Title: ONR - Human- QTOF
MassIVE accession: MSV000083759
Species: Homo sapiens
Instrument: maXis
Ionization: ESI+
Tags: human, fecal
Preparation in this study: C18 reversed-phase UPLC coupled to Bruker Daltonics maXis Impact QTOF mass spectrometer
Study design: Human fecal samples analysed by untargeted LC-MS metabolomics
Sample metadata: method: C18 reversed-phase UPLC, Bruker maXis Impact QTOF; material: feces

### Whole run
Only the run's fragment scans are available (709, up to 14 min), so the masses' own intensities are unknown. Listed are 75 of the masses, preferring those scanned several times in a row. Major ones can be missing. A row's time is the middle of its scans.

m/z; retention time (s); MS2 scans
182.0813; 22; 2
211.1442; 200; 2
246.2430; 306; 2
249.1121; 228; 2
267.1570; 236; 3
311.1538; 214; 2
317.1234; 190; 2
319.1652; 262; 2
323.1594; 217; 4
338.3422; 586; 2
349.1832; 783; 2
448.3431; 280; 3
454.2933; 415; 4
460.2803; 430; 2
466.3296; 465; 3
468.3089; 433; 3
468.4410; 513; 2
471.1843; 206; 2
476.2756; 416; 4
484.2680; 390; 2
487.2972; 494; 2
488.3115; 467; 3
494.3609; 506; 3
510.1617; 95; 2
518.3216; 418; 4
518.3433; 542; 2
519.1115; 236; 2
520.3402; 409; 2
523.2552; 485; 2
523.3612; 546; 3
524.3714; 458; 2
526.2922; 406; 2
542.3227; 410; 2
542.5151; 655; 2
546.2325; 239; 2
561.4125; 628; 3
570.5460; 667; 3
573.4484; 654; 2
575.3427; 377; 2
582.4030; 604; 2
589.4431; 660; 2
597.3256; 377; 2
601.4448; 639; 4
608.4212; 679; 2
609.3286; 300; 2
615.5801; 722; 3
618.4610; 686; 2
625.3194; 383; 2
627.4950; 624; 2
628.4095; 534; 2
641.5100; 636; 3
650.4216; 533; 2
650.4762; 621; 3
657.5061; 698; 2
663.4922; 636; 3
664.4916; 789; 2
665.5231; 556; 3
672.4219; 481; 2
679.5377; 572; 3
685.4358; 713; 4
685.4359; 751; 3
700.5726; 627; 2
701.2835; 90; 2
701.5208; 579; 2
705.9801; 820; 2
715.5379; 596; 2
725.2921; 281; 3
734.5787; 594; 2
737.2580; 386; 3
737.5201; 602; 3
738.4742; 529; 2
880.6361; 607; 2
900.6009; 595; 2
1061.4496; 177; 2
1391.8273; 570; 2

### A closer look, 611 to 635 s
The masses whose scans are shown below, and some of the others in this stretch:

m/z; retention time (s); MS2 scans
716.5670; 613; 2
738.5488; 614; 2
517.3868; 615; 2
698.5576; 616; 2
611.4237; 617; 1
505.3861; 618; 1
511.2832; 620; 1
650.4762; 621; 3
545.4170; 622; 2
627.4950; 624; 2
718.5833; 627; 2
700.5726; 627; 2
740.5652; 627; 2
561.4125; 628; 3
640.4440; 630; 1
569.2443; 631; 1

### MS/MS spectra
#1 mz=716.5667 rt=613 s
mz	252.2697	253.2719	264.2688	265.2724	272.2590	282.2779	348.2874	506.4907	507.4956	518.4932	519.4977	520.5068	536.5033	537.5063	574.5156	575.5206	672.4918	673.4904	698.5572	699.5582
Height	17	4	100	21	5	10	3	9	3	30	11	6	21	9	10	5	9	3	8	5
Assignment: C40H78NO9+; most likely C40H77NO9 as [M+H]+. No structure assigned. Estimated probability 1.00. Class: Sphingolipids.
Peak assignments:
- m/z 252.2697 C17H34N+
- m/z 264.2688 C18H34N+
- m/z 272.2590 C16H34NO2+
- m/z 518.4932 C34H64NO2+
- m/z 536.5033 C34H66NO3+
- m/z 698.5572 C40H76NO8+ loss of H2O

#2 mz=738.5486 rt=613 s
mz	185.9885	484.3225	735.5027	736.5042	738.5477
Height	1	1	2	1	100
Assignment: Elutes with scan 1, and the two masses fit one molecule, C40H77NO9, as [M+H]+ there and [M+Na]+ here. The ion is then C40H77NNaO9+.

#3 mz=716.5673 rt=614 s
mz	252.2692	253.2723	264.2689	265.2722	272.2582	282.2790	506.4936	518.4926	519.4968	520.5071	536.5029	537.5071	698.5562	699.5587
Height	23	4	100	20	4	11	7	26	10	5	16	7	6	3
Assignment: C40H78NO9+; most likely C40H77NO9 as [M+H]+. No structure assigned. Estimated probability 1.00.
Peak assignments:
- m/z 252.2692 C17H34N+
- m/z 264.2689 C18H34N+
- m/z 272.2582 C16H34NO2+
- m/z 282.2790 C18H36NO+
- m/z 506.4936 C33H64NO2+
- m/z 518.4926 C34H64NO2+
- m/z 520.5071 C34H66NO2+
- m/z 536.5029 C34H66NO3+
- m/z 698.5562 C40H76NO8+ loss of H2O

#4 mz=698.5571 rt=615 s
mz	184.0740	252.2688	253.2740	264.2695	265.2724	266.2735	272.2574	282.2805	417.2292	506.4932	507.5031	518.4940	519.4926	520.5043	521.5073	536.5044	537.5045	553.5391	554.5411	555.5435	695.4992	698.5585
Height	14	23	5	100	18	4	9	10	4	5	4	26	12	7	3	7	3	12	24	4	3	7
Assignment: Comes out with scan 1, and together they fit one molecule, C40H77NO9, as [M+H]+ there and [M+H-H2O]+ here. From this scan alone: hexosylceramide; HexCer 18:1;O2/16:1; C40H75NO8; [M+H]+.
Peak assignments:
- m/z 252.2688 C17H34N+
- m/z 264.2695 C18H34N+
- m/z 282.2805 C18H36NO+
- m/z 506.4932 C33H64NO2+
- m/z 518.4940 C34H64NO2+
- m/z 519.4926 C38H63+
- m/z 536.5044 C34H66NO3+
- m/z 554.5411 C39H70O+•
- m/z 698.5585 precursor

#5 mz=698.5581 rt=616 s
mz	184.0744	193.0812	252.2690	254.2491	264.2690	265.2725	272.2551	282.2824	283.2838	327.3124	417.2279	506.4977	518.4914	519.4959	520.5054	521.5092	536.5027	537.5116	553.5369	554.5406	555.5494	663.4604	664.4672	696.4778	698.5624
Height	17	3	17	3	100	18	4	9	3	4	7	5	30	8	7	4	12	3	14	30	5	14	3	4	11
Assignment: Appears at about the same time as scan 1, and the two masses fit one molecule, C40H77NO9, as [M+H]+ there and [M+H-H2O]+ here. Going by this scan only: [M+H]+ of HexCer 18:1;O2/16:1, C40H75NO8 (rule-based lipid annotation).
Peak assignments:
- m/z 252.2690 C17H34N+
- m/z 264.2690 C18H34N+
- m/z 518.4914 C34H64NO2+
- m/z 521.5092 C38H65+
- m/z 536.5027 C34H66NO3+
- m/z 553.5369 C39H69O+
- m/z 554.5406 C39H70O+•
- m/z 555.5494 C39H71O+
- m/z 698.5624 precursor

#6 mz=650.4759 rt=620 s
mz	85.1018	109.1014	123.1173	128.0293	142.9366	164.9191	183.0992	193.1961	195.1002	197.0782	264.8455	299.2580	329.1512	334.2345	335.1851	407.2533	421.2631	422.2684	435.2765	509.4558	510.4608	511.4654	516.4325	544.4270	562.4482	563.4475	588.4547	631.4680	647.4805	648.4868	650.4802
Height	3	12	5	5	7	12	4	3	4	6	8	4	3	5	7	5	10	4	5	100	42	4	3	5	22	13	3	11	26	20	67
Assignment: Fragments are those of a phosphatidylethanolamine. Mass fits PE 29:0, C34H68NO8P, as [M+H]+. Only the total of carbons and double bonds is known.
Peak assignments:
- m/z 109.1014 C8H13+
- m/z 123.1173 C9H15+
- m/z 299.2580 C18H35O3+
- m/z 335.1851 C19H27O5+
- m/z 509.4558 C32H61O4+
- m/z 562.4482 C34H60NO5+
- m/z 650.4802 precursor

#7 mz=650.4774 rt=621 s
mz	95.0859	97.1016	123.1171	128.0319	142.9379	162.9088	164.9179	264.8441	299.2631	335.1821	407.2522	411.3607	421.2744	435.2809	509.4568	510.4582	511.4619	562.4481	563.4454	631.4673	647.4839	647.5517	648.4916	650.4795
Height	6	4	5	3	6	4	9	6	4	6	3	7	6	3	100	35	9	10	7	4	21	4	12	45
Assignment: Fragments are those of a phosphatidylethanolamine. Mass fits PE 29:0, C34H68NO8P, as [M+H]+. Sum composition; the individual chains are not resolved.
Peak assignments:
- m/z 95.0859 C7H11+
- m/z 97.1016 C7H13+
- m/z 123.1171 C9H15+
- m/z 509.4568 C32H61O4+
- m/z 562.4481 C34H60NO5+
- m/z 563.4454 C31H64O6P+ loss of C3H5NO2
- m/z 650.4795 precursor

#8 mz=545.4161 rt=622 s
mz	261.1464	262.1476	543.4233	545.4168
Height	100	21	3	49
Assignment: Tentative composition C32H58NaO5+. Estimated probability 0.80.
Peak assignments:
- m/z 261.1464 C14H22NaO3+
- m/z 545.4168 precursor

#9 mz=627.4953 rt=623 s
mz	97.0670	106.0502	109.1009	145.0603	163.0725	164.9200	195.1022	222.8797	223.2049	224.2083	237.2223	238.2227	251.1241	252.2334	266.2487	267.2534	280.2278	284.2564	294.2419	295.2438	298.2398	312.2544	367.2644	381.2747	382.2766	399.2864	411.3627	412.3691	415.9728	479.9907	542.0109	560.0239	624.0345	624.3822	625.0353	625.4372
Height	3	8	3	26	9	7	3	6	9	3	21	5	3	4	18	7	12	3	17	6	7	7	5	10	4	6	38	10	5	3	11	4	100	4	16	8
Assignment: Low-mass fragments fit 145.0603 C5H9N2O3+, 106.0502 C3H8NO3+.

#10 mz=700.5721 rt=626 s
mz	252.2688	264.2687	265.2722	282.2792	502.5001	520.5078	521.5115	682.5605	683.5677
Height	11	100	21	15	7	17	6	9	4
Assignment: Lipid: HexCer 18:1;O2/16:0 (C40H77NO8, [M+H]+).
Peak assignments:
- m/z 252.2688 C17H34N+
- m/z 264.2687 C18H34N+
- m/z 282.2792 C18H36NO+
- m/z 502.5001 C34H64NO+
- m/z 520.5078 C34H66NO2+
- m/z 682.5605 C40H76NO7+ loss of H2O

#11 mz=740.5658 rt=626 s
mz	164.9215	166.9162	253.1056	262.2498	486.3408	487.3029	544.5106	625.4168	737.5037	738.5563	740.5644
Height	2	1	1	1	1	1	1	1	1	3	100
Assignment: Composition C40H79NNaO9+; not identified further. Another ion of the same compound would help confirm this.

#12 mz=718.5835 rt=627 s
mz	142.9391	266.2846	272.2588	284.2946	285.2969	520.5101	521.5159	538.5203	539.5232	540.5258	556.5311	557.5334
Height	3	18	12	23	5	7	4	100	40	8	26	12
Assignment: Likely the lipid HexCer 34:0;O3 (C40H79NO9, [M+H]+). Estimated probability 0.77.
Peak assignments:
- m/z 266.2846 C18H36N+
- m/z 272.2588 C16H34NO2+
- m/z 284.2946 C18H38NO+
- m/z 520.5101 C34H66NO2+
- m/z 538.5203 C34H68NO3+
- m/z 556.5311 C34H70NO4+

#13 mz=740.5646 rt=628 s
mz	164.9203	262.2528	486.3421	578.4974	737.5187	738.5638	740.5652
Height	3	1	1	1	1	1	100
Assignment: Comes out with scan 12, and together they fit one molecule, C40H79NO9, as [M+H]+ there and [M+Na]+ here. So this ion is probably C40H79NNaO9+.

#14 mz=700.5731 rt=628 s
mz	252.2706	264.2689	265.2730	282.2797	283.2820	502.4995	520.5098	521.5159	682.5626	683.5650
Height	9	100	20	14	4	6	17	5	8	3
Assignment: Level 3: HexCer 18:1;O2/16:0 | C40H77NO8 | [M+H]+.
Peak assignments:
- m/z 264.2689 C18H34N+
- m/z 282.2797 C18H36NO+
- m/z 502.4995 C34H64NO+
- m/z 520.5098 C34H66NO2+
- m/z 682.5626 C40H76NO7+ loss of H2O

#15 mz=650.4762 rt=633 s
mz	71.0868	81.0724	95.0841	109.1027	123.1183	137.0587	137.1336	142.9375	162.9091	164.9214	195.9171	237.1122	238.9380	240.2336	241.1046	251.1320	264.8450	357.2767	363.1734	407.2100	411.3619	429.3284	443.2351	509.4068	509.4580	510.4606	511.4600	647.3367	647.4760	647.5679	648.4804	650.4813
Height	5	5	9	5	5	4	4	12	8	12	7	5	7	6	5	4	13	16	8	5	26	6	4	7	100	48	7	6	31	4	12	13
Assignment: PE 29:0, C34H68NO8P, [M+H]+; phosphatidylethanolamine by its class-specific fragments.
Peak assignments:
- m/z 237.1122 C13H17O4+
- m/z 509.4580 C32H61O4+
- m/z 650.4813 precursor

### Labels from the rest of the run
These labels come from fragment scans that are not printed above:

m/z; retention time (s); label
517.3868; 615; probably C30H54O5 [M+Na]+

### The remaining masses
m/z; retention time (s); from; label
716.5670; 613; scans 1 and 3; probably C40H77NO9 [M+H]+
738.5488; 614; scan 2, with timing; probably [M+Na]+ of the molecule that gives 716.5670 (C40H77NO9)
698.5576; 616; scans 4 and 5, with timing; HexCer 18:1;O2/16:1, C40H75NO8 [M+H]+, though it may just be [M+H-H2O]+ of the molecule that gives 716.5670 (C40H77NO9)
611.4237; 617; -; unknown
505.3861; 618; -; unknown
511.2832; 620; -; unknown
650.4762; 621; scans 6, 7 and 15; PE 29:0, C34H68NO8P [M+H]+
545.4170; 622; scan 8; tentatively C32H58NaO5+
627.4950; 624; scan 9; unknown
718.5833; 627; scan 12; likely HexCer 34:0;O3, C40H79NO9 [M+H]+
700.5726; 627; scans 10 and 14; HexCer 18:1;O2/16:0, C40H77NO8 [M+H]+
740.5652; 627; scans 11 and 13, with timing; probably [M+Na]+ of the molecule that gives 718.5833 (likely HexCer 34:0;O3)
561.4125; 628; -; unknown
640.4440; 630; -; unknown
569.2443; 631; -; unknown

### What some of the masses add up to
- At 613 s, 2 masses probably come from one molecule, C40H77NO9: 716.5670 [M+H]+ and 738.5488 [M+Na]+.
- At 627 s, 2 masses probably come from one molecule, likely HexCer 34:0;O3 (C40H79NO9): 718.5833 [M+H]+ and 740.5652 [M+Na]+.